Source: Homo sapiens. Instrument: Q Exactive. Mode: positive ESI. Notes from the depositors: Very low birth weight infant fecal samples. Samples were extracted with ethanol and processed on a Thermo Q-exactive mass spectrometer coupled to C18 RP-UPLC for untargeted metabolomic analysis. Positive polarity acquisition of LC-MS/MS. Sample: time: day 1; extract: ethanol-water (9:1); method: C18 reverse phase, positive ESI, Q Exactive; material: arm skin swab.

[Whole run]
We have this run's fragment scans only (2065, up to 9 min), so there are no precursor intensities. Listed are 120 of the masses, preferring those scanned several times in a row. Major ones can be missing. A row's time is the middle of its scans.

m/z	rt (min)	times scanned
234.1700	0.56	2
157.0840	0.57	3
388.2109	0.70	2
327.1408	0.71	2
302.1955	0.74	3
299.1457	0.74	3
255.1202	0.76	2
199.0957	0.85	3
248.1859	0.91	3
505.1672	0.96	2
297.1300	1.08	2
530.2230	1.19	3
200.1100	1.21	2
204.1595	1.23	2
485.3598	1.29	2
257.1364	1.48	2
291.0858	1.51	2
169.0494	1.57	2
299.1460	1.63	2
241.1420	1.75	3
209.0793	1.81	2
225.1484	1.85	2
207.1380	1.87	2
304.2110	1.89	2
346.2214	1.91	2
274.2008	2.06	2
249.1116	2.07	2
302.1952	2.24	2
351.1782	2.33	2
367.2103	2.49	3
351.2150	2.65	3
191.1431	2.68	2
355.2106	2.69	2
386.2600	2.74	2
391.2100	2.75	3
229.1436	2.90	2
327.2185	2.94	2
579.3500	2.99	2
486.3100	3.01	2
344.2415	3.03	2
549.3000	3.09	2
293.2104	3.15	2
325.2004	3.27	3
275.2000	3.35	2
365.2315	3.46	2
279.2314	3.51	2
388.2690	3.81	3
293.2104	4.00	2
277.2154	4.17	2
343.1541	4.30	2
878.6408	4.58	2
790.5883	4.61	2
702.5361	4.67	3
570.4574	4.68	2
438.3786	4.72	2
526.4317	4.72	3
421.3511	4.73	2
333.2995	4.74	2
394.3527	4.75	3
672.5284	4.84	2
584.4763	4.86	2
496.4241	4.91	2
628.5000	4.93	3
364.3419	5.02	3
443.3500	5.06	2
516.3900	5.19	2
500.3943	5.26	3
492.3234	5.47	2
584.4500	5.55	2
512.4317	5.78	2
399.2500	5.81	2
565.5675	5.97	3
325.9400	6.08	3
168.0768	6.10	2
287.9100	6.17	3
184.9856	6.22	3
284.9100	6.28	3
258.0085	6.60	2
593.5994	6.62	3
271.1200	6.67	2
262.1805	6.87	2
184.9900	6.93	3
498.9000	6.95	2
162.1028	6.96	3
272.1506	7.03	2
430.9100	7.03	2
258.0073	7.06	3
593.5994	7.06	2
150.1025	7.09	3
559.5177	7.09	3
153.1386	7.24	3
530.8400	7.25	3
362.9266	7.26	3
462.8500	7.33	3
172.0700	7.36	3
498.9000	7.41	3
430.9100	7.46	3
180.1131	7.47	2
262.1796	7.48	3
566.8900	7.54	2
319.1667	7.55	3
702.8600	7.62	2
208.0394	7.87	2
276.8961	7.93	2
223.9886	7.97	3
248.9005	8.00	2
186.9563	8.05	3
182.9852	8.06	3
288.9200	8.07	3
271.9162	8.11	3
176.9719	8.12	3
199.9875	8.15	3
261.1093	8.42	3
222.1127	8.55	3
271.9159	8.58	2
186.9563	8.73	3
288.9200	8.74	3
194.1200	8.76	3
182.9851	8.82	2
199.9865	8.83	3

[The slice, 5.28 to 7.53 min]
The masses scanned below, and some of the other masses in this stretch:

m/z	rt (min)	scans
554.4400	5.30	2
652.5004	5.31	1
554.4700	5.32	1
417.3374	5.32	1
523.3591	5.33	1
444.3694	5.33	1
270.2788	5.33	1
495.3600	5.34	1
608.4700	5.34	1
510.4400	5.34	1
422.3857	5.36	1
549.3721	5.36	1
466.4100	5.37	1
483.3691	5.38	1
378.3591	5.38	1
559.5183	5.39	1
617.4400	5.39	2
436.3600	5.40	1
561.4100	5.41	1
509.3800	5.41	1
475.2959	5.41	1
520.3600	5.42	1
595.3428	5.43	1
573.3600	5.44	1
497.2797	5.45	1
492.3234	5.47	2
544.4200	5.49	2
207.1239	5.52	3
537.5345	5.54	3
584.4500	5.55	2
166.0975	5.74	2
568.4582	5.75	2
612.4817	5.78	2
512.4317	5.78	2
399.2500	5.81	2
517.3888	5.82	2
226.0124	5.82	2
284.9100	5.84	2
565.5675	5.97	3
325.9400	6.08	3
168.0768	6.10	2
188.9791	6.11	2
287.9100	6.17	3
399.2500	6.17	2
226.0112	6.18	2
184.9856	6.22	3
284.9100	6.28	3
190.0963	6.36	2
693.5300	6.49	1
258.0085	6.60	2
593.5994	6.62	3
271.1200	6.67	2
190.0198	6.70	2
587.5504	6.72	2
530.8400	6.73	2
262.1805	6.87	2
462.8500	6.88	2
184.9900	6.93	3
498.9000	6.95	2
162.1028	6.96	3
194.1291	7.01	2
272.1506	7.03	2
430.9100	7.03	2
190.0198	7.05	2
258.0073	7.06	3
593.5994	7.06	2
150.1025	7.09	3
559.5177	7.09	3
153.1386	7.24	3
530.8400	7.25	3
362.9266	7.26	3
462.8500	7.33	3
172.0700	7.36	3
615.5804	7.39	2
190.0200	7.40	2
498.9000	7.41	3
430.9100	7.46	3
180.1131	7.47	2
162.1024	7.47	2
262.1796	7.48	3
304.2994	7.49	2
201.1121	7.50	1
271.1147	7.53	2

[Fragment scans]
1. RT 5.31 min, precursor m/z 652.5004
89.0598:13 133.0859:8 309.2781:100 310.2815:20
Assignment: [M+NH4]+ of C34H66O10; a weak lead is CCCCCCCCC=CCCCCCCCC(=O)OCCOCCOCCOCCOCCOCCOCCOCCO or something close to it. Estimated probability 0.59. Class: Fatty Acyls.

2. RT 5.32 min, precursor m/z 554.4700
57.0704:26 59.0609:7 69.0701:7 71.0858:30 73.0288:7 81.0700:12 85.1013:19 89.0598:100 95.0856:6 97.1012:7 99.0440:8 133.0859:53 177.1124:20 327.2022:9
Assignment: By mass alone: 89.0598 C4H9O2+, 85.1013 C6H13+, 81.0700 C6H9+, 71.0858 C5H11+, 57.0704 C4H9+.

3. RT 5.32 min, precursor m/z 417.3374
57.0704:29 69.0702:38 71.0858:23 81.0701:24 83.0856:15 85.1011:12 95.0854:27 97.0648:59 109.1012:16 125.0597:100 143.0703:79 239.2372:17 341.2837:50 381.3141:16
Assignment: Ion formula C27H45O3+; adduct and structure open. A better scan would help confirm this. Estimated probability 0.90.

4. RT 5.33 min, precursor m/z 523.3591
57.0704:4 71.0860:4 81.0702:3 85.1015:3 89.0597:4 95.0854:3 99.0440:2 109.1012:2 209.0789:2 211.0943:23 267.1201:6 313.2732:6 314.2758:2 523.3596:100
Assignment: Tentative composition C28H52NaO7+.

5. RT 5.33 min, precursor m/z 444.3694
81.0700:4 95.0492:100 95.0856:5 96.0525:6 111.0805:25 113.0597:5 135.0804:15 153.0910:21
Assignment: Tentative composition C25H50NO5+. Estimated probability 0.69.

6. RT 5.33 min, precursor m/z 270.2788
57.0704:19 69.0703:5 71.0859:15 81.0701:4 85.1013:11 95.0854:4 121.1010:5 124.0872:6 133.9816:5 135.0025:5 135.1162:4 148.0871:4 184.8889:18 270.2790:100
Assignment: Likely formula C17H35NO ([M+H]+, ion C17H36NO+). Estimated probability 0.85.

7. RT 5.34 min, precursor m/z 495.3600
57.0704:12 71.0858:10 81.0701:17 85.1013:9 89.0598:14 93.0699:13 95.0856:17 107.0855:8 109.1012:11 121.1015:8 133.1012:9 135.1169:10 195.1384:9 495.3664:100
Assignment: By mass alone: 95.0856 C7H11+, 93.0699 C7H9+, 89.0598 C4H9O2+, 81.0701 C6H9+, 57.0704 C4H9+.

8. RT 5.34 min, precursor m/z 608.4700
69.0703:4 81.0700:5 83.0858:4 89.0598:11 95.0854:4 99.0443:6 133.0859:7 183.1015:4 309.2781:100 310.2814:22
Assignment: Likely formula C32H62O9 ([M+NH4]+, ion C32H66NO9+). Estimated probability 0.96. Class: Fatty Acyls.
Possible structures for C32H62O9 [M+NH4]+ (probability):
0.17 CCCCCCCCC=CCCCCCCCC(=O)OCCOCCOCCOCCOCCOCCOCCO (in silico)
0.83 other

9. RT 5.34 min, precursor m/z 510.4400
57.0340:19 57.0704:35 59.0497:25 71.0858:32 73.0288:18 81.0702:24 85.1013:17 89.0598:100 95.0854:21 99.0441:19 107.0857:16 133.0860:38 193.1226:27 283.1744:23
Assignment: [M+NH4]+ of C27H56O7; a weak lead is CCCCCCCCCCCCCCCOCCOCCOCCOCCOCCOCCO or something close to it. Estimated probability 0.52. Class: Organooxygen compounds. A better scan would help confirm this.
Possible structures for C27H56O7 [M+NH4]+ (probability):
0.32 CCCCCCCCCCCCCCCOCCOCCOCCOCCOCCOCCO
0.05 CCCCCCCCCCCCOCCOCCOCCOCCOCCOCCOC(C)C
0.63 other

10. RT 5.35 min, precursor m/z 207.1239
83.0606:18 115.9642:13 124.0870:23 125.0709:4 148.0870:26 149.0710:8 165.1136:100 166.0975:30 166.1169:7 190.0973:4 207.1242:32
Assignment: Ion formula C10H15N4O+; adduct and structure open. Estimated probability 1.00.

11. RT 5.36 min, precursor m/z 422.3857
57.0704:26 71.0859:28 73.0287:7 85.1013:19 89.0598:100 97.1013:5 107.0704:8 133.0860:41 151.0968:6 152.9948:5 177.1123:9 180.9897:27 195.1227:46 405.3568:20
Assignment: Likely formula C23H48O5 ([M+NH4]+, ion C23H52NO5+). Estimated probability 0.89. Class: Organooxygen compounds. A better scan would help confirm this.
Possible structures for C23H48O5 [M+NH4]+ (probability):
0.43 2-[2-[2-(2-pentadecoxyethoxy)ethoxy]ethoxy]ethanol, CCCCCCCCCCCCCCCOCCOCCOCCOCCO
0.57 other

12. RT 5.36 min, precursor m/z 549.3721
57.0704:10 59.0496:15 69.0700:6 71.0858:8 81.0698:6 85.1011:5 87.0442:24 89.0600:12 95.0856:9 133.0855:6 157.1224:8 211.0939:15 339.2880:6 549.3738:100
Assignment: Tentative composition C30H54NaO7+.

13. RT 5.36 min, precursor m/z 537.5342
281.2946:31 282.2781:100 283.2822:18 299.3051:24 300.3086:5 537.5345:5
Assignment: [M+H]+ of C34H68N2O2; a weak lead is N-[2-(hexadecanoylamino)ethyl]hexadecanamide, CCCCCCCCCCCCCCCC(=O)NCCNC(=O)CCCCCCCCCCCCCCC or something close to it. Estimated probability 0.68. Class: Fatty Acyls.

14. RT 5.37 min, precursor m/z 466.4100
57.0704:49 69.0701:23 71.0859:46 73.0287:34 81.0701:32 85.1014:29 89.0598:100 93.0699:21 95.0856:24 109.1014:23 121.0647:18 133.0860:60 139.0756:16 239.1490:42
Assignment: Likely formula C25H52O6 ([M+NH4]+, ion C25H56NO6+). Estimated probability 0.92.
Possible structures for C25H52O6 [M+NH4]+ (probability):
0.29 CCCCCCCCCCCCCCCOCCOCCOCCOCCOCCO
0.03 CC(C)CCCC(C)CCCC(C)CCOCCOCCOCCOCCOCCO
0.68 other

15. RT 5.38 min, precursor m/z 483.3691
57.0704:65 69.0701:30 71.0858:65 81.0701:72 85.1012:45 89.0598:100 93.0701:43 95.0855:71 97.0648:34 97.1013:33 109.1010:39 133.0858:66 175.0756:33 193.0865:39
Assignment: Tentative composition C28H51O6+. Another ion of the same compound would help confirm this. Estimated probability 0.69.

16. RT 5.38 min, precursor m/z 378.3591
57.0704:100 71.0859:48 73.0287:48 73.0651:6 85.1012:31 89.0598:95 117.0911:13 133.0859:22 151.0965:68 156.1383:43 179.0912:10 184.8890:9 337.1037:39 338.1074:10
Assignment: Ion formula C21H48NO4+; adduct and structure open. Estimated probability 0.99. Class: Organooxygen compounds.

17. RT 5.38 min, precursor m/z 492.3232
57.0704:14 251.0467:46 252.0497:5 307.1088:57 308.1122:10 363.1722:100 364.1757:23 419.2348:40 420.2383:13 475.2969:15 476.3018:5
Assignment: Precursor loses NH3 to 475.2969. Tentatively bis(2,4-ditert-butylphenyl) hydrogen phosphate, CC(C)(C)c1ccc(OP(=O)(O)Oc2ccc(C(C)(C)C)cc2C(C)(C)C)c(C(C)(C)C)c1 (C28H43O4P, [M+NH4]+). Estimated probability 0.63. Class: Organic phosphoric acids and derivatives.
Possible structures for C28H43O4P [M+NH4]+ (probability):
0.63 bis(2,4-ditert-butylphenyl) hydrogen phosphate, CC(C)(C)c1ccc(OP(=O)(O)Oc2ccc(C(C)(C)C)cc2C(C)(C)C)c(C(C)(C)C)c1
0.04 bis(2,6-ditert-butylphenyl) hydrogen phosphate, CC(C)(C)c1cccc(C(C)(C)C)c1OP(=O)(O)Oc1c(C(C)(C)C)cccc1C(C)(C)C
0.03 bis(3,5-ditert-butylphenyl) hydrogen phosphate, CC(C)(C)c1cc(OP(=O)(O)Oc2cc(C(C)(C)C)cc(C(C)(C)C)c2)cc(C(C)(C)C)c1
0.30 other

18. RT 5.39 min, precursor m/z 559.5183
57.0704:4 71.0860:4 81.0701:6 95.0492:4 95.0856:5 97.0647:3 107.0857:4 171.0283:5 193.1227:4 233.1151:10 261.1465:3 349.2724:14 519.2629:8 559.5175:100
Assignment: By mass alone: 107.0857 C8H11+, 95.0856 C7H11+, 81.0701 C6H9+, 71.0860 C5H11+, 57.0704 C4H9+.

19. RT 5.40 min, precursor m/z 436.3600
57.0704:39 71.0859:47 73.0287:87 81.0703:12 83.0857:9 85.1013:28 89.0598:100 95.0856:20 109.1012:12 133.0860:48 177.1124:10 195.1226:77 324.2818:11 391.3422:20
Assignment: Likely formula C23H46O6 ([M+NH4]+, ion C23H50NO6+). Estimated probability 0.88. Class: Carboxylic acids and derivatives.
Possible structures for C23H46O6 [M+NH4]+ (probability):
0.21 CCCCCCCCCCCCCCOCCOCCOCCOCCOC=O (in silico)
0.79 other

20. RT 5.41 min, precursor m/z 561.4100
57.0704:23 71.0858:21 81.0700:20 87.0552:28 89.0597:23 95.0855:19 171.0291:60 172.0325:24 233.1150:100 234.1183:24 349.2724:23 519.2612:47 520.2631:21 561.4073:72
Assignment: By mass alone: 89.0597 C4H9O2+, 87.0552 C3H7N2O+, 81.0700 C6H9+, 71.0858 C5H11+, 57.0704 C4H9+.

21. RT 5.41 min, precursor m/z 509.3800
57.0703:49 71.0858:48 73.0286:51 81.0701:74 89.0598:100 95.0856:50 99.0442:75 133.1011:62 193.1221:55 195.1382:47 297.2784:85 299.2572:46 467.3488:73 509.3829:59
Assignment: By mass alone: 133.1011 C10H13+, 95.0856 C7H11+, 89.0598 C4H9O2+, 81.0701 C6H9+, 73.0286 C3H5O2+. Tentative formulas, best first: C30H53O6+, score 0.18.

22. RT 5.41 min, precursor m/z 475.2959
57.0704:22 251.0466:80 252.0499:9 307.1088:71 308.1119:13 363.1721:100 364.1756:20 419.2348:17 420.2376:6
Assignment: Elutes with scan 17, and the two masses fit one molecule, C28H43O4P, as [M+NH4]+ there and [M+H]+ here. That would make the ion C28H44O4P+.

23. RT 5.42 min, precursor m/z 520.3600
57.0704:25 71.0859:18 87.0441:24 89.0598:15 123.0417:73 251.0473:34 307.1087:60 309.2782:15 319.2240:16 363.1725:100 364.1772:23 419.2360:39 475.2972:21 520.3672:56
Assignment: By mass alone: 89.0598 C4H9O2+, 87.0441 C4H7O2+, 71.0859 C5H11+, 57.0704 C4H9+.

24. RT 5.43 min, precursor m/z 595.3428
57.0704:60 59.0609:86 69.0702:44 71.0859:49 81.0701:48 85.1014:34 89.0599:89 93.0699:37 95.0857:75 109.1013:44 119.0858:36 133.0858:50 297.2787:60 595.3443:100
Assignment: By mass alone: 95.0857 C7H11+, 89.0599 C4H9O2+, 71.0859 C5H11+, 59.0609 C2H7N2+, 57.0704 C4H9+.

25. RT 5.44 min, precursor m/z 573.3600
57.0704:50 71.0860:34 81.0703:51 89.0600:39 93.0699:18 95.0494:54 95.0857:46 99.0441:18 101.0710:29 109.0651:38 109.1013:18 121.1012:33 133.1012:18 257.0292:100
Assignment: By mass alone: 95.0857 C7H11+, 89.0600 C4H9O2+, 81.0703 C6H9+, 71.0860 C5H11+, 57.0704 C4H9+.

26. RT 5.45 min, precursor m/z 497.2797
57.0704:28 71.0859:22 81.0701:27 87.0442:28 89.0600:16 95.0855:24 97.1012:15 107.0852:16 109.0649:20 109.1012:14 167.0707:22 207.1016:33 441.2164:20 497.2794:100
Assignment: Elutes with scan 17, and the two masses fit one molecule, C28H43O4P, as [M+NH4]+ there and [M+Na]+ here. So this ion is probably C28H43NaO4P+.

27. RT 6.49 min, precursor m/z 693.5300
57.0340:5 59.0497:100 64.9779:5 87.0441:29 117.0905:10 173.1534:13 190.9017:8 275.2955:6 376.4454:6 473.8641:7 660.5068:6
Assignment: By mass alone: 87.0441 C4H7O2+, 59.0497 C3H7O+.

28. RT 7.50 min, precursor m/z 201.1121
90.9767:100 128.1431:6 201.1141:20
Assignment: Tentative composition C10H17O4+. Possibly formed in the source. Much of the strong signal is not assigned to this ion.

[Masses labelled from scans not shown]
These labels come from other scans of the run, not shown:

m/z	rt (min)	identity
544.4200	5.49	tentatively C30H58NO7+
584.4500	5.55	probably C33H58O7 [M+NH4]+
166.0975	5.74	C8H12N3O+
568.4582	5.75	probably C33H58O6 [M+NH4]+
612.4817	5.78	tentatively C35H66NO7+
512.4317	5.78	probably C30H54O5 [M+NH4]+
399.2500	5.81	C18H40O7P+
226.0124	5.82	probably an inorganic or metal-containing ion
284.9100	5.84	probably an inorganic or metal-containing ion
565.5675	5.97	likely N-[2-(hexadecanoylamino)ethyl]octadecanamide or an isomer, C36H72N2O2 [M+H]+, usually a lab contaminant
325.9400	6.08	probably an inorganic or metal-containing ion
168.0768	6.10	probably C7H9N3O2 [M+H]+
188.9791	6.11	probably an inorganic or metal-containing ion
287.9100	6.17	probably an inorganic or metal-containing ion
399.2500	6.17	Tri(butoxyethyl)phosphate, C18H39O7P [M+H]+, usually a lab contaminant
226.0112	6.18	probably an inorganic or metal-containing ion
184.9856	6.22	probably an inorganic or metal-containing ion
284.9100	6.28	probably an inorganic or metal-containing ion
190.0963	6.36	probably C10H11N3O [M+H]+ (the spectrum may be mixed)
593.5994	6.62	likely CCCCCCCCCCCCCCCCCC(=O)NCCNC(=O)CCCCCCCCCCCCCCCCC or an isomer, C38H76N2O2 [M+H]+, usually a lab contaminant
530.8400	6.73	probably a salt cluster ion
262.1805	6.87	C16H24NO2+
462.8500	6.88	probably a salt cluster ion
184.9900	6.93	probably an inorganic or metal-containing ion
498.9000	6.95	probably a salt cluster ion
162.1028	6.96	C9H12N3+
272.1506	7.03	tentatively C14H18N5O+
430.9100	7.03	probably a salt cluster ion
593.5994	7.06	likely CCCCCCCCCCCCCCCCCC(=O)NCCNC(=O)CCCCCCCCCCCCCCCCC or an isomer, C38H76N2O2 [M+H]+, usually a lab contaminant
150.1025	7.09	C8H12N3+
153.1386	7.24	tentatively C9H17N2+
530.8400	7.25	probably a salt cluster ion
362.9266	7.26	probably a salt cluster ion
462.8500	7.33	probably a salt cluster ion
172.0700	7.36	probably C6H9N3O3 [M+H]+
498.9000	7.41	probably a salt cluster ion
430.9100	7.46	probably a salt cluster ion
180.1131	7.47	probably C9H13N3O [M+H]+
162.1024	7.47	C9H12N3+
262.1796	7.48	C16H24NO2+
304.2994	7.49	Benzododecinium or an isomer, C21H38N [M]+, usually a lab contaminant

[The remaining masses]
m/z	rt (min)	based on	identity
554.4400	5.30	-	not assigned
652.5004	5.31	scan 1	tentatively CCCCCCCCC=CCCCCCCCC(=O)OCCOCCOCCOCCOCCOCCOCCOCCO or an isomer, C34H66O10 [M+NH4]+, usually a lab contaminant
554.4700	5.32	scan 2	not assigned
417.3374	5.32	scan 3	probably C27H45O3+
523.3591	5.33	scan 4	tentatively C28H52NaO7+
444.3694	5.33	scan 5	tentatively C25H50NO5+
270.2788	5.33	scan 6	probably C17H35NO [M+H]+
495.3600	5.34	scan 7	not assigned
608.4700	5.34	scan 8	probably C32H62O9 [M+NH4]+, in a PEG-type series, so probably a contaminant
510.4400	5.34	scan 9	tentatively CCCCCCCCCCCCCCCOCCOCCOCCOCCOCCOCCO or an isomer, C27H56O7 [M+NH4]+, usually a lab contaminant
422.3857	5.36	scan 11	probably C23H48O5 [M+NH4]+
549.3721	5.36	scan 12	tentatively C30H54NaO7+
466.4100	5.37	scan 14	probably C25H52O6 [M+NH4]+
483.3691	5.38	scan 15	tentatively C28H51O6+
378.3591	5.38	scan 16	C21H48NO4+
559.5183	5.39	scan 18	not assigned
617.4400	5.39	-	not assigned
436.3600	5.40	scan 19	probably C23H46O6 [M+NH4]+
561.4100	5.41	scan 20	not assigned
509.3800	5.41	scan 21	not assigned
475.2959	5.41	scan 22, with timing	probably [M+H]+ of the molecule that gives 492.3234 (C28H43O4P), usually a lab contaminant
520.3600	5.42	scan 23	not assigned
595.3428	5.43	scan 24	not assigned
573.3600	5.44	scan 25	not assigned
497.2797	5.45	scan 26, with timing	probably [M+Na]+ of the molecule that gives 492.3234 (C28H43O4P), usually a lab contaminant
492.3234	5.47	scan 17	tentatively bis(2,4-ditert-butylphenyl) hydrogen phosphate, C28H43O4P [M+NH4]+, usually a lab contaminant
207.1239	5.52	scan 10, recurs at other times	C10H15N4O+ (perhaps background, or a peak's tail)
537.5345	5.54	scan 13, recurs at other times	tentatively N-[2-(hexadecanoylamino)ethyl]hexadecanamide or an isomer, C34H68N2O2 [M+H]+, usually a lab contaminant (perhaps background, or a peak's tail)
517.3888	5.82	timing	probably [M+Na]+ of the molecule that gives 512.4317 (C30H54O5)
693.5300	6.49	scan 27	not assigned
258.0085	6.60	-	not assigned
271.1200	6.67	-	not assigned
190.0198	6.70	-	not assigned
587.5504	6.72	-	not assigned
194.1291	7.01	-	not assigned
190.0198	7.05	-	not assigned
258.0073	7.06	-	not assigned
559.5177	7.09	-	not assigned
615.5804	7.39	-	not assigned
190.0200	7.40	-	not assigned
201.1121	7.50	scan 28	tentatively C10H17O4+ (the spectrum may be mixed)
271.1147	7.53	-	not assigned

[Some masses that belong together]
- At 5.47 min, 3 masses probably come from one molecule, tentatively bis(2,4-ditert-butylphenyl) hydrogen phosphate (C28H43O4P), usually a lab contaminant: 492.3234 [M+NH4]+, 475.2959 [M+H]+ and 497.2797 [M+Na]+.
- At 5.78 min, 2 masses probably come from one molecule, C30H54O5: 512.4317 [M+NH4]+ and 517.3888 [M+Na]+.